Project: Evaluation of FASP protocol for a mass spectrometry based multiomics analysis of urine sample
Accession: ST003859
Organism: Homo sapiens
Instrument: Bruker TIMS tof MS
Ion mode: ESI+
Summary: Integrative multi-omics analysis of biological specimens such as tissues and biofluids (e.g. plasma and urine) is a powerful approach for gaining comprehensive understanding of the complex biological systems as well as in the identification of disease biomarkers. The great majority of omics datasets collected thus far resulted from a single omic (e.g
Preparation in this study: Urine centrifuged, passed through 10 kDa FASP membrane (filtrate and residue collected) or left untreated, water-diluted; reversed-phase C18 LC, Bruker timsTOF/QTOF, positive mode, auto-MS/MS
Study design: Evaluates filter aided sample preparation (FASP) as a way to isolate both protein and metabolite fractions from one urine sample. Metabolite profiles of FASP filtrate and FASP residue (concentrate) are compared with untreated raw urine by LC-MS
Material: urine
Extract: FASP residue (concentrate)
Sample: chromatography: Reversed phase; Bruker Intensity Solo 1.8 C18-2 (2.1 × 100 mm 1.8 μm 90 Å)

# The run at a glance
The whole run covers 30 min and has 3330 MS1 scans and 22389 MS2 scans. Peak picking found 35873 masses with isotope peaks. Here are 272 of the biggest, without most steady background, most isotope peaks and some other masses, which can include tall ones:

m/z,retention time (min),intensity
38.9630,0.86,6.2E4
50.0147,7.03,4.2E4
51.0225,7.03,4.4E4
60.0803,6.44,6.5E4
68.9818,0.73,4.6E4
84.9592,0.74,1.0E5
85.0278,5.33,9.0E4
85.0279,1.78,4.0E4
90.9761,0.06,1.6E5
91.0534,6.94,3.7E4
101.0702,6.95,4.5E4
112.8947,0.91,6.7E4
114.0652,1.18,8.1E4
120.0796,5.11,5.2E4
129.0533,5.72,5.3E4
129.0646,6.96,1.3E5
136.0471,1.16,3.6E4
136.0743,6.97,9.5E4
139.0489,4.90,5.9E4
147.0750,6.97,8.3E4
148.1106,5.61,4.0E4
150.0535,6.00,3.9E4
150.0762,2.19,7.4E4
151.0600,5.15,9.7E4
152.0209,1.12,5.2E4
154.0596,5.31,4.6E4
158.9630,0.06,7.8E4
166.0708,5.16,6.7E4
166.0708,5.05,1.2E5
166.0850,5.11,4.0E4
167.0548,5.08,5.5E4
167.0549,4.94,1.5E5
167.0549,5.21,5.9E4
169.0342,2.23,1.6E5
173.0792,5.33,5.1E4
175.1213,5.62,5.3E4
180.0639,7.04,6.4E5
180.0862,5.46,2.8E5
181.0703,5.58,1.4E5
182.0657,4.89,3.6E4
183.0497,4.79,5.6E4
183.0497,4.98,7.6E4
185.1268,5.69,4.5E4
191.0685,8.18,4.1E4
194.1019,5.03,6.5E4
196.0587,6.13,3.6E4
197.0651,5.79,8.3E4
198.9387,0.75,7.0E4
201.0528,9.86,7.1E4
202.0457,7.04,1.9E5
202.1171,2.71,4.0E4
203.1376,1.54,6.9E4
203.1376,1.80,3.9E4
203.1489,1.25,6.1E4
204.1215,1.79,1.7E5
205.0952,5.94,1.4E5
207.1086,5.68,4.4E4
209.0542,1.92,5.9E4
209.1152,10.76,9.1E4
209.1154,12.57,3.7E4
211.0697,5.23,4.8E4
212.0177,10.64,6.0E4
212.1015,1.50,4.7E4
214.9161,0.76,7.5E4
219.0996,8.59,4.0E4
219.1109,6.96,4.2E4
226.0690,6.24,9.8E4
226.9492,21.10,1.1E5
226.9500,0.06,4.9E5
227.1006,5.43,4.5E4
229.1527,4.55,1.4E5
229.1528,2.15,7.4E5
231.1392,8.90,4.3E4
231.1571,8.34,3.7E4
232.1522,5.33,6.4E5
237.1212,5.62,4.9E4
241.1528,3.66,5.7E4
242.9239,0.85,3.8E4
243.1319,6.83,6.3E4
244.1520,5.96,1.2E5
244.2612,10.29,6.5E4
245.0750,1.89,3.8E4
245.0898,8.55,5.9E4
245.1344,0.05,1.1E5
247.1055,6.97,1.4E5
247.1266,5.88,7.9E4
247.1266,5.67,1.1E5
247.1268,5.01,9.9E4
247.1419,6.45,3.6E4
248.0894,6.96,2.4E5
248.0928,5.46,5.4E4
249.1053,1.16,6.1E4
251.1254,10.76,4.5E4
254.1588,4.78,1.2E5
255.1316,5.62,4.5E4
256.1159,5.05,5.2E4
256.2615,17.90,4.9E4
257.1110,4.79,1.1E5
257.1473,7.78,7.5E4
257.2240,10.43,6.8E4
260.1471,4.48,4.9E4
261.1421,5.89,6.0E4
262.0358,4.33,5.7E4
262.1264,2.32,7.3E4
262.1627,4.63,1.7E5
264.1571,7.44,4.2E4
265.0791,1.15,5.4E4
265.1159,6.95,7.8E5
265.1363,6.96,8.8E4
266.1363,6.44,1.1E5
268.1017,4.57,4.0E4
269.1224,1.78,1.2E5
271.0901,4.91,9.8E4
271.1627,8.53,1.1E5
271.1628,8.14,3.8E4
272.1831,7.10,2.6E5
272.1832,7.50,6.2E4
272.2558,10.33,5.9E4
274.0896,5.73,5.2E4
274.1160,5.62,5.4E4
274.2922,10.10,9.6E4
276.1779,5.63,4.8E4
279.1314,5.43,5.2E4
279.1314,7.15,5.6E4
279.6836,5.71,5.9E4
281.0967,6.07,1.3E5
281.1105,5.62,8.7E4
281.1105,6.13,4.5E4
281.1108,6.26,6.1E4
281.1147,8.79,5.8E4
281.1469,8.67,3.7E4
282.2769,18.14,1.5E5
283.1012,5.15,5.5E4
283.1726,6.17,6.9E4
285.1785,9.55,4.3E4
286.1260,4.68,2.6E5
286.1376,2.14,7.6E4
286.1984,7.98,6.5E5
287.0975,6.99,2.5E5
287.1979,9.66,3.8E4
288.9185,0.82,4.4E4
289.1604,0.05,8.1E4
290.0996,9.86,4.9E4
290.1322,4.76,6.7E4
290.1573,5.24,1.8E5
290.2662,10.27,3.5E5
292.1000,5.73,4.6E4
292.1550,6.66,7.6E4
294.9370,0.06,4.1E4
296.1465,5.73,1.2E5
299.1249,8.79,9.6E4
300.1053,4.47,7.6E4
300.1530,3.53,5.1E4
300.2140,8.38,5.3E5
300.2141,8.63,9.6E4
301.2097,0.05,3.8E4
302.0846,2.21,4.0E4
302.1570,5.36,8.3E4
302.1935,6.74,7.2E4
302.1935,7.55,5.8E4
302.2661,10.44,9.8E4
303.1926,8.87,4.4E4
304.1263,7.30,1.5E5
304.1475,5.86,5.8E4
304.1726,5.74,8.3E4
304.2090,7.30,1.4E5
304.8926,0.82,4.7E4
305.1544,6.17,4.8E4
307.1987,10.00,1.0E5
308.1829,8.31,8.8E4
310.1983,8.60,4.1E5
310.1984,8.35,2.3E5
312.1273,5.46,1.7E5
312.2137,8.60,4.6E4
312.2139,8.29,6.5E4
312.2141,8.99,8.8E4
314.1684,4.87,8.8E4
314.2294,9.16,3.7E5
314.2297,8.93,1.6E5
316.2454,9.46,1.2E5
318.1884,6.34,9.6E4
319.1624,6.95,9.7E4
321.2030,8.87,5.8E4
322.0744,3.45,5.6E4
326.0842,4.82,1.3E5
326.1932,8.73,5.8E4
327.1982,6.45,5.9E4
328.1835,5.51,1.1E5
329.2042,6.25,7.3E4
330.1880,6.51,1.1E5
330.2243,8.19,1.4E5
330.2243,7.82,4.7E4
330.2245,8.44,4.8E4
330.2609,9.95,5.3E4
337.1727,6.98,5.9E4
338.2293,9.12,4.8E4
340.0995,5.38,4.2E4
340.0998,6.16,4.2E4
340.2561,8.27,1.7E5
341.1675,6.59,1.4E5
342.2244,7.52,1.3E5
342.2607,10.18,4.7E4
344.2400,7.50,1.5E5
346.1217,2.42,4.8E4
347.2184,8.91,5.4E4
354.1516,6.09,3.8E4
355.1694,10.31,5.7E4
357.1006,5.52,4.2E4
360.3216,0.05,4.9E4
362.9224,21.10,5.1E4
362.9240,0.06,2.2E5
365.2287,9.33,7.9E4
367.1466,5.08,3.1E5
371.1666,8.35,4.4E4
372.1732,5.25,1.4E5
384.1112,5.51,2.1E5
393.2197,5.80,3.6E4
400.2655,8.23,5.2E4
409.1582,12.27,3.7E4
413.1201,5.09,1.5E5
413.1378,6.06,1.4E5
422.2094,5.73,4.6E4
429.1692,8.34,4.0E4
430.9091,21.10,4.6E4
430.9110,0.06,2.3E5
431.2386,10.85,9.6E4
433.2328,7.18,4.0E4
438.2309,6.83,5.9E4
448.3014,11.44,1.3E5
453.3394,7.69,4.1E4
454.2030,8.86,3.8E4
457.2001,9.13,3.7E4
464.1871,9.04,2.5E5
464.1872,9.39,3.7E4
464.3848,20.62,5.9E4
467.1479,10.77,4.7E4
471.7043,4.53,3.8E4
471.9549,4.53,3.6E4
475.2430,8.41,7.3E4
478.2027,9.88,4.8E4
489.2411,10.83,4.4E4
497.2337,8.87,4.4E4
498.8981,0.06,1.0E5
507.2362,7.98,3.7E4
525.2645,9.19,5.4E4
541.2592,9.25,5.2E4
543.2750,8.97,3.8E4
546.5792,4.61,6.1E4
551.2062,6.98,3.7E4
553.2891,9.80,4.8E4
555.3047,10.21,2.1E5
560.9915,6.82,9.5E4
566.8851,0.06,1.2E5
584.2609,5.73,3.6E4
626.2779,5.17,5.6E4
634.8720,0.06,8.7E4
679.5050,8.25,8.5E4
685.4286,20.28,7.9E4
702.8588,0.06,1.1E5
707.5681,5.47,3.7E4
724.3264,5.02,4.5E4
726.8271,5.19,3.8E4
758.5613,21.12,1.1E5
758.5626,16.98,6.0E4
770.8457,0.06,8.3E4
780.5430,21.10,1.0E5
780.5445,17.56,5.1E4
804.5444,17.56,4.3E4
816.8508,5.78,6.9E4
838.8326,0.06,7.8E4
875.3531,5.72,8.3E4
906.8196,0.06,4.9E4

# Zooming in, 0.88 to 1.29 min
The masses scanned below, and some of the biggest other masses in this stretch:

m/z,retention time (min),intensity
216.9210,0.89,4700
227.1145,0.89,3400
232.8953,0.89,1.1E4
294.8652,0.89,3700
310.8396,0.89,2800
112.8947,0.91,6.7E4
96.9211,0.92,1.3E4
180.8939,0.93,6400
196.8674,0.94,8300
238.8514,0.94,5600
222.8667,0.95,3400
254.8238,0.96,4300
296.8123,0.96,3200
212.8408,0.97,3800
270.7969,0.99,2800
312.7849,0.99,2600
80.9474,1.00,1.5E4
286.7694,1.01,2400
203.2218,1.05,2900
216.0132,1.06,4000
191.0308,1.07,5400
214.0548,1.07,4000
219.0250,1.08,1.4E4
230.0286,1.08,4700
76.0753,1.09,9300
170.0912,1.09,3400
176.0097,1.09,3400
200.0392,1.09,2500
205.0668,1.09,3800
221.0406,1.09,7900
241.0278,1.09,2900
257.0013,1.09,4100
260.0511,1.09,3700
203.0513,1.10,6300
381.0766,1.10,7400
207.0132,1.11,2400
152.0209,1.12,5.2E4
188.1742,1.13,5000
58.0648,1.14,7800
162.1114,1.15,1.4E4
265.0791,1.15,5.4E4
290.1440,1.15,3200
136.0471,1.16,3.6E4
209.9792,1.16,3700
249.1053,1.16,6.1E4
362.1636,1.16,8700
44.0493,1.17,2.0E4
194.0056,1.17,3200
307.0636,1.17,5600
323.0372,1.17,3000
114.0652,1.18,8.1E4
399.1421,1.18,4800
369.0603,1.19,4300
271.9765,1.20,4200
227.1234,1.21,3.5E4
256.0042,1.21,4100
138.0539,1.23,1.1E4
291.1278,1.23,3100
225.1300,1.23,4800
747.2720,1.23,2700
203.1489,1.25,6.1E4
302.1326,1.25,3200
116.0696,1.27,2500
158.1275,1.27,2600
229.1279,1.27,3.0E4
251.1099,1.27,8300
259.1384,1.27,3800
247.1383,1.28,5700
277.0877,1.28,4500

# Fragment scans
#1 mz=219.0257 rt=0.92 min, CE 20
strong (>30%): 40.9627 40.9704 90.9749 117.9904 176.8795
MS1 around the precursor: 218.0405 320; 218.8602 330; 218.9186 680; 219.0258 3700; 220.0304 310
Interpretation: Likely inorganic or metal-containing ion.

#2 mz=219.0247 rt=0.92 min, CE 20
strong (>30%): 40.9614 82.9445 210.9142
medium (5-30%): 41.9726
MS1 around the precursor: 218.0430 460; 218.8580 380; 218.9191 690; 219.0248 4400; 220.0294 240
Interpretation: Likely inorganic or metal-containing ion.

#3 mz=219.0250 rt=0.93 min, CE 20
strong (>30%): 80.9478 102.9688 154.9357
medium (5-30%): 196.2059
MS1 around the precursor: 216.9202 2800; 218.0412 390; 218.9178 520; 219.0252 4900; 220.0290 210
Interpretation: Likely inorganic or metal-containing ion.

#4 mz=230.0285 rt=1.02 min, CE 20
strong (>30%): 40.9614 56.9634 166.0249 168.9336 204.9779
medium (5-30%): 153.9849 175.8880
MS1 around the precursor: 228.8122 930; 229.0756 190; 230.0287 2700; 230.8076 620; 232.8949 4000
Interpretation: Likely inorganic or metal-containing ion.

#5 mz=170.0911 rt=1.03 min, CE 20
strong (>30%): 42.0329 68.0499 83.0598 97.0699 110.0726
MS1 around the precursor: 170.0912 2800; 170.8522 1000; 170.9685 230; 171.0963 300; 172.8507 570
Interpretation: C7H12N3O2+; most likely C7H11N3O2 as [M+H]+. No structure assigned.
Annotated peaks:
42.0329 = C2H4N+
68.0499 = C4H6N+
83.0598 = C4H7N2+

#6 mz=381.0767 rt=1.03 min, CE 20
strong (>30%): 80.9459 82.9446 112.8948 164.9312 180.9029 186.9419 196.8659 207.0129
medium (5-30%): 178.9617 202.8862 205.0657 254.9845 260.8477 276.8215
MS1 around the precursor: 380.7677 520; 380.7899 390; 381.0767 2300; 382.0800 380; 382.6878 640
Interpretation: Likely inorganic or metal-containing ion. The spectrum may be mixed.

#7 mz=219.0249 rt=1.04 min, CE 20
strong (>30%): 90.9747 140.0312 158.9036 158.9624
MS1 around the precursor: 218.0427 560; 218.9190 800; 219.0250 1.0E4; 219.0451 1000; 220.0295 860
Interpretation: Likely inorganic or metal-containing ion.

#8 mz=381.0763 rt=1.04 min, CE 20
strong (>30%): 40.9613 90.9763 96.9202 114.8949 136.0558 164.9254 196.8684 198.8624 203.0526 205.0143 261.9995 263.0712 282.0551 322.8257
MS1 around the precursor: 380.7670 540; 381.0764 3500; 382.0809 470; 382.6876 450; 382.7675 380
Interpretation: Likely inorganic or metal-containing ion.

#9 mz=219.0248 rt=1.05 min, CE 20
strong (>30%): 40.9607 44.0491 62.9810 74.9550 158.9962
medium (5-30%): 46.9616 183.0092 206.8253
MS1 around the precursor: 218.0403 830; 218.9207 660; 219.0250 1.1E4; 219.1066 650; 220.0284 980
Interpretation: Likely inorganic or metal-containing ion.

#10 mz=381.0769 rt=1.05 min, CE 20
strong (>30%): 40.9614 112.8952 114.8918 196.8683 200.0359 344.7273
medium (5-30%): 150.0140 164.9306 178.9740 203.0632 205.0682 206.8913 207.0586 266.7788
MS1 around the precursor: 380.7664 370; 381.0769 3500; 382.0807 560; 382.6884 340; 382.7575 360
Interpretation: Likely inorganic or metal-containing ion.

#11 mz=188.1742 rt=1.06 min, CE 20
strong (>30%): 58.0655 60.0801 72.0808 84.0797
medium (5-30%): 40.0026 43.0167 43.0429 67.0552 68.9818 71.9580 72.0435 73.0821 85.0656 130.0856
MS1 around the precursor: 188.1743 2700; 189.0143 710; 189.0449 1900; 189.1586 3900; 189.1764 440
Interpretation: C9H22N3O+; most likely C9H21N3O as [M+H]+. No structure assigned. This scan alone may not settle the call.
Annotated peaks:
43.0167 = C2H3O+
58.0655 = C3H8N+
60.0801 = C3H10N+
72.0435 = C3H6NO+
72.0808 = C4H10N+
84.0797 = C5H10N+

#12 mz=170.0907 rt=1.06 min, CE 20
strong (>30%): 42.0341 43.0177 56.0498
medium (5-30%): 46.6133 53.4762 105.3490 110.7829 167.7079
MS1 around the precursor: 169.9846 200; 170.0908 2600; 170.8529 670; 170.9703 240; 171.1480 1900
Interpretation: C7H12N3O2+; most likely C7H11N3O2 as [M+H]+. No structure assigned.
Annotated peaks:
42.0341 = C2H4N+
43.0177 = C2H3O+
56.0498 = C3H6N+

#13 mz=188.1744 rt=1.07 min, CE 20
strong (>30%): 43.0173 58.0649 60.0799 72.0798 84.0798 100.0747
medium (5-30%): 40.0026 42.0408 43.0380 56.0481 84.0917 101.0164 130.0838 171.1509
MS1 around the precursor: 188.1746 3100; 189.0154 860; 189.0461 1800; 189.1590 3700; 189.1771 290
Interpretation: C9H22N3O+; most likely C9H21N3O as [M+H]+. No structure assigned.
Candidates for C9H21N3O [M+H]+, with the chance of each:
0.06 N1-Acetylspermidine, CC(=O)NCCCNCCCCN
0.04 N8-Acetylspermidine, CC(=O)NCCCCNCCCN
0.90 other
Annotated peaks:
43.0173 = C2H3O+
56.0481 = C3H6N+
58.0649 = C3H8N+
60.0799 = C3H10N+
72.0798 = C4H10N+
84.0798 = C5H10N+
100.0747 = C5H10NO+

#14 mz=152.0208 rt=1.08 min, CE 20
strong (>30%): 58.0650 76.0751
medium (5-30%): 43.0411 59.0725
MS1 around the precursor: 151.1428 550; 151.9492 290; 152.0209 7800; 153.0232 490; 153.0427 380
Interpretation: The ion is C4H7KN3O+. This ion alone may not settle the call. Much of the strong signal is not assigned to this ion.

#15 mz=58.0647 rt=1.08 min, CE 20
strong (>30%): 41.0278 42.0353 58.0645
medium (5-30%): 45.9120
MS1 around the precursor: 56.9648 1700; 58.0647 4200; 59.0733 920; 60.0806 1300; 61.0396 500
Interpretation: Ion formula probably C3H8N+. This scan alone may not settle the call.

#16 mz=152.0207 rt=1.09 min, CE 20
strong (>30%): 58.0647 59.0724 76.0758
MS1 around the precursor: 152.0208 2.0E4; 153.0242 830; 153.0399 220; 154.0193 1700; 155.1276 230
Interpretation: The ion is C4H7KN3O+. This ion alone may not settle the call. Much of the strong signal is not assigned to this ion.

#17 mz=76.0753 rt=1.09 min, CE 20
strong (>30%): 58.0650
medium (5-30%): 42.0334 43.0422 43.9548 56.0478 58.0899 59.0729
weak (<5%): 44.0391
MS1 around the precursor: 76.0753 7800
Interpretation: Likely Trimethylamine N-oxide, C[N+](C)(C)[O-] (C3H9NO, [M+H]+). Class: Organonitrogen compounds.
Candidates for C3H9NO [M+H]+, with the chance of each:
0.86 Trimethylamine N-oxide, C[N+](C)(C)[O-]
0.14 other
Annotated peaks:
42.0334 = C2H4N+
58.0650 = C3H8N+

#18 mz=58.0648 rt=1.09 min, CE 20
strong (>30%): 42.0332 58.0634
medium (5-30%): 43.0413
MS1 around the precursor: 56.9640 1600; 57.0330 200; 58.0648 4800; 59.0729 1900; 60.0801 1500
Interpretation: Elutes with scan 17, and the two masses fit one molecule, C3H9NO, as [M+H]+ there and [M+H-H2O]+ here. That would make the ion C3H8N+.
Candidates, with the chance of each:
0.09 Allylamine, C=CCN as [M+H]+
0.06 1-Amino-2-propanol, CC(O)CN as [M+H-H2O]+
0.06 Propyleneimine, CC1CN1 as [M+H]+
0.04 Azetidine, C1CNC1 as [M+H]+
0.03 Cyclopropylamine, NC1CC1 as [M+H]+
0.72 other
Annotated peaks:
42.0332 = C2H4N+

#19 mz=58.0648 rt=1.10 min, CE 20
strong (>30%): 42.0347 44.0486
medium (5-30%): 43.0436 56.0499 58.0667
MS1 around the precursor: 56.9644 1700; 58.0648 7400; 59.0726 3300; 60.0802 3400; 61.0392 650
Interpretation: Elutes with scan 17, and the two masses fit one molecule, C3H9NO, as [M+H]+ there and [M+H-H2O]+ here. That would make the ion C3H8N+.

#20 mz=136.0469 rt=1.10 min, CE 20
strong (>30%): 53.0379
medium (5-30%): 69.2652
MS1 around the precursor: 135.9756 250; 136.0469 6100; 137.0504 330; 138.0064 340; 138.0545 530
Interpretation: [M+Na]+ of C4H7N3O; best candidate, uncertain: Creatinine, CN1CC(=O)NC1=N. This ion alone may not settle the call.

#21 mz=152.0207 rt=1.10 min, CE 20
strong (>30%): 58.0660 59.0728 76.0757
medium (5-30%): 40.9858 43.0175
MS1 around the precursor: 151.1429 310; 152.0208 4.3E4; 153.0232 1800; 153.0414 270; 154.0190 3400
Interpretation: Appears at about the same time as scan 20, and the two masses fit one molecule, C4H7N3O, as [M+Na]+ there and [M+K]+ here. The ion is then C4H7KN3O+.

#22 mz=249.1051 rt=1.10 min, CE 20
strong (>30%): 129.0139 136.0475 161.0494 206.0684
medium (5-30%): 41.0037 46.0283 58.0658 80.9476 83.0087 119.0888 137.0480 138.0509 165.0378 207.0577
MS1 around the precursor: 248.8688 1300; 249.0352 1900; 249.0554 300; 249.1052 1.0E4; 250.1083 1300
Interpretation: Elutes with scan 20, and together they fit one molecule, C4H7N3O, as [M+Na]+ there and [2M+Na]+ here. [2M+Na]+ of C4H7N3O; best candidate, uncertain: Creatinine, CN1CC(=O)NC1=N. This ion alone may not settle the call.
Annotated peaks:
46.0283 = CH4NO+
136.0475 = C4H7N3NaO+
165.0378 = C4H6N4NaO2+

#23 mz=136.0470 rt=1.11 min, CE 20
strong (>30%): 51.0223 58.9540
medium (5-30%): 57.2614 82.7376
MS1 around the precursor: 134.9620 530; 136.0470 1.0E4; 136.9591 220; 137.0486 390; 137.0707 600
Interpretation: The ion is C4H7N3NaO+. This ion alone may not settle the call. Much of the strong signal is not assigned to this ion.

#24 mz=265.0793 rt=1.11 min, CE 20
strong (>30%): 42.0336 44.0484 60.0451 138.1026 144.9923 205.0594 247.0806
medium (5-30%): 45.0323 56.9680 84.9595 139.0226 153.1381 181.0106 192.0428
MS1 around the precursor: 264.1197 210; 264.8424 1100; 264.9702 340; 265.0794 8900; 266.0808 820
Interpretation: Mass differences fit C2H4O2 to 205.0594. Small ions: 42.0336 C2H4N+. Formula: undetermined. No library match.

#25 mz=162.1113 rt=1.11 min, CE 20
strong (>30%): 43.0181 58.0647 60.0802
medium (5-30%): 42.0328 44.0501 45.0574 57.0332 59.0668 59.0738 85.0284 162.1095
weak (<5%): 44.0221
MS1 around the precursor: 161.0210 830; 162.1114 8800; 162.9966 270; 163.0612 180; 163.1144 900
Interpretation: The ion is C7H16NO3+. Class: Organonitrogen compounds.
Annotated peaks:
42.0328 = C2H4N+
43.0181 = C2H3O+
44.0501 = C2H6N+
57.0332 = C3H5O+
58.0647 = C3H8N+
60.0802 = C3H10N+
85.0284 = C4H5O2+
162.1095 = C7H16NO3+ (precursor)

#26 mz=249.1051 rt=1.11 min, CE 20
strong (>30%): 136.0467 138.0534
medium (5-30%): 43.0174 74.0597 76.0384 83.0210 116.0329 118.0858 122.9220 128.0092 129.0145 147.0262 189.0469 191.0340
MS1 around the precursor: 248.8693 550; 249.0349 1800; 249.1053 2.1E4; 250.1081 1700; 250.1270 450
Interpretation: Comes out with scan 20, and the two masses fit one molecule, C4H7N3O, as [M+Na]+ there and [2M+Na]+ here. [2M+Na]+ of C4H7N3O; best candidate, uncertain: Creatinine, CN1CC(=O)NC1=N. This ion alone may not settle the call.
Annotated peaks:
43.0174 = C2H3O+
74.0597 = C3H8NO+
76.0384 = C2H6NO2+
118.0858 = C5H12NO2+
136.0467 = C4H7N3NaO+
147.0262 = C4H4N4NaO+

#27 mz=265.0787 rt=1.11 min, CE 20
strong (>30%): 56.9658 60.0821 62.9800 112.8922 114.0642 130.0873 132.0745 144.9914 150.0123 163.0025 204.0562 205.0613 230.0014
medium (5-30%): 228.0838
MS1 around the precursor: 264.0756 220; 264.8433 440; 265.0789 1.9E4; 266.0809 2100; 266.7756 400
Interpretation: Ion formula probably C8H14KN6O2+. This ion alone may not settle the call.

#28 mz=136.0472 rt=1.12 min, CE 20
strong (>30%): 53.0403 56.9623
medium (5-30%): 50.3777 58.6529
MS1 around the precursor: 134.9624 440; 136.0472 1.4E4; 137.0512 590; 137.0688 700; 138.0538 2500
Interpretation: The ion is C4H7N3NaO+. This ion alone may not settle the call. Much of the strong signal is not assigned to this ion.

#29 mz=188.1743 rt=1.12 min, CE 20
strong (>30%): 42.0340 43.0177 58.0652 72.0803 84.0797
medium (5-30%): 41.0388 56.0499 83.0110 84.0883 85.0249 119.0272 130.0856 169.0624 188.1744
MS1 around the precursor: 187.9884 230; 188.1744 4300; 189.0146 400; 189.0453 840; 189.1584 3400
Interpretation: Ion formula probably C9H22N3O+.
Annotated peaks:
41.0388 = C3H5+
42.0340 = C2H4N+
43.0177 = C2H3O+
56.0499 = C3H6N+
58.0652 = C3H8N+
72.0803 = C4H10N+
84.0797 = C5H10N+
188.1744 = C9H22N3O+ (precursor)

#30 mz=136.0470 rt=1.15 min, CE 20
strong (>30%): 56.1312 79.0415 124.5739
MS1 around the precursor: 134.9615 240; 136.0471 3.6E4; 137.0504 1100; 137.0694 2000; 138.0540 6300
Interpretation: The ion is C4H7N3NaO+. This ion alone may not settle the call. Much of the strong signal is not assigned to this ion.

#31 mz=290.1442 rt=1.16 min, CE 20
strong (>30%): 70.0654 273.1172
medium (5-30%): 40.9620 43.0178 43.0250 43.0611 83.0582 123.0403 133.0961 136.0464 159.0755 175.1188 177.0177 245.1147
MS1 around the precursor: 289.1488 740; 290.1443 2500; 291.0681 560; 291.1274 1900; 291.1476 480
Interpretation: Mass differences fit NH3 to 273.1172. Small ions: 159.0755 C6H11N2O3+, 133.0961 C5H13N2O2+, 43.0178 C2H3O+. Formula: undetermined. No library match.

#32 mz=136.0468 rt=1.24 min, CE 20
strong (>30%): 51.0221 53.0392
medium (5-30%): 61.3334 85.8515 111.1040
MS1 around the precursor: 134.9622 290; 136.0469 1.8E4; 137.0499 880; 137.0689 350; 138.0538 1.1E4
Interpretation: [M+Na]+ of C4H7N3O; best candidate, uncertain: Creatinine, CN1CC(=O)NC1=N. This ion alone may not settle the call.

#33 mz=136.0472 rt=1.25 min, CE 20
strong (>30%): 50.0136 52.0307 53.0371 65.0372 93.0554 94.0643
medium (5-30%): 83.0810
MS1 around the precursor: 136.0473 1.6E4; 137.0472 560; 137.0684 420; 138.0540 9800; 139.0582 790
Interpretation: Ion formula probably C4H7N3NaO+. This ion alone may not settle the call.

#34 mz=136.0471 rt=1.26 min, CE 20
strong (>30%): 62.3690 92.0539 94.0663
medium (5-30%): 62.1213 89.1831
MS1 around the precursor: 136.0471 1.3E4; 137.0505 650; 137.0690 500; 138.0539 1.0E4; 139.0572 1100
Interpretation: The ion is C4H7N3NaO+. This ion alone may not settle the call. Much of the strong signal is not assigned to this ion.

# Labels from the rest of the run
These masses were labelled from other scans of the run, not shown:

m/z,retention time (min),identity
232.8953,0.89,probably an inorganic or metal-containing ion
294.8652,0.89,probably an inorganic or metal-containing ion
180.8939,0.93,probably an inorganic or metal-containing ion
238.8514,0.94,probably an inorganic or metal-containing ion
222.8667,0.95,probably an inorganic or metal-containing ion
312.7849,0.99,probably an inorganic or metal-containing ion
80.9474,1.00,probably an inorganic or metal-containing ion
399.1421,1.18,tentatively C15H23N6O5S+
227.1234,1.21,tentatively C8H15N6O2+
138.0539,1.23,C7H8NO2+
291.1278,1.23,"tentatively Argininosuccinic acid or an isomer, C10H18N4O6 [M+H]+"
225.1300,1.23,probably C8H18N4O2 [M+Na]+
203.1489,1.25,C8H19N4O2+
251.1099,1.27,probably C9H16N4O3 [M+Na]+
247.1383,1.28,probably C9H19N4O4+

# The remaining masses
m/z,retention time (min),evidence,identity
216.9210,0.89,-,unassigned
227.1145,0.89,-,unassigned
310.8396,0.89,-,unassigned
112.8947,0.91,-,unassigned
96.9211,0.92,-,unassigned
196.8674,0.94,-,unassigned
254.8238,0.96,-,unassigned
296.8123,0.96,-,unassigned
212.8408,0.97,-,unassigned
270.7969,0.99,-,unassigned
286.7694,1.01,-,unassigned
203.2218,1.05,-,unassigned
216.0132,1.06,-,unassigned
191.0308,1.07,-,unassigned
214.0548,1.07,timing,probably [M+2Na-H]+ of the molecule that gives 170.0912 (C7H11N3O2)
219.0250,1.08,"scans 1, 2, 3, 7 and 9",probably an inorganic or metal-containing ion
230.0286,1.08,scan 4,probably an inorganic or metal-containing ion
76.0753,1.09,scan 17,"likely Trimethylamine N-oxide, C3H9NO [M+H]+"
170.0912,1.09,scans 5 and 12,probably C7H11N3O2 [M+H]+
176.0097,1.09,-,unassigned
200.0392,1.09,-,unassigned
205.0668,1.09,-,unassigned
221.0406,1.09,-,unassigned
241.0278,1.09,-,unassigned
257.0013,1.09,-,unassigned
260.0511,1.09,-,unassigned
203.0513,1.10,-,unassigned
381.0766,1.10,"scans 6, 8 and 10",probably an inorganic or metal-containing ion
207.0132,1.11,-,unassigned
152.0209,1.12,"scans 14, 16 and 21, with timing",probably [M+K]+ of the molecule that gives 136.0471 (tentatively Creatinine)
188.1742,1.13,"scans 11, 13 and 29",probably C9H21N3O [M+H]+
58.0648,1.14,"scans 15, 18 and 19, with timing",probably [M+H-H2O]+ of the molecule that gives 76.0753 (likely Trimethylamine N-oxide)
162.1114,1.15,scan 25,C7H16NO3+
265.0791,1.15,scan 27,tentatively C8H14KN6O2+
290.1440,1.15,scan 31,unassigned
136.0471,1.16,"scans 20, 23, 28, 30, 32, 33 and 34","tentatively Creatinine, C4H7N3O [M+Na]+"
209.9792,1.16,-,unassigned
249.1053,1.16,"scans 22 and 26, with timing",probably [2M+Na]+ of the molecule that gives 136.0471 (tentatively Creatinine)
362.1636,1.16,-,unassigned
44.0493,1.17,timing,probably an in-source fragment of the molecule that gives 162.1114 (C7H16NO3+)
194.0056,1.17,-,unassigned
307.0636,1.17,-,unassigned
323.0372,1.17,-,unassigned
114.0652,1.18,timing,probably [M+H]+ of the molecule that gives 136.0471 (tentatively Creatinine)
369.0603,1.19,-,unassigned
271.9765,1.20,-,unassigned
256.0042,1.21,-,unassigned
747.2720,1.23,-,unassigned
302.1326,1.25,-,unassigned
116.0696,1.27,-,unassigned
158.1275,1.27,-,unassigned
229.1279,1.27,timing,probably [M+H]+ of the molecule that gives 251.1099 (C9H16N4O3)
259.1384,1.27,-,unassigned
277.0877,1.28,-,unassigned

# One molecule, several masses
- At 1.09 min, 2 masses probably come from one molecule, likely Trimethylamine N-oxide (C3H9NO): 76.0753 [M+H]+ and 58.0648 [M+H-H2O]+.
- At 1.09 min, 2 masses probably come from one molecule, C7H11N3O2: 170.0912 [M+H]+ and 214.0548 [M+2Na-H]+.
- At 1.16 min, 4 masses probably come from one molecule, tentatively Creatinine (C4H7N3O): 136.0471 [M+Na]+, 114.0652 [M+H]+, 152.0209 [M+K]+ and 249.1053 [2M+Na]+.
- At 1.27 min, 2 masses probably come from one molecule, C9H16N4O3: 251.1099 [M+Na]+ and 229.1279 [M+H]+.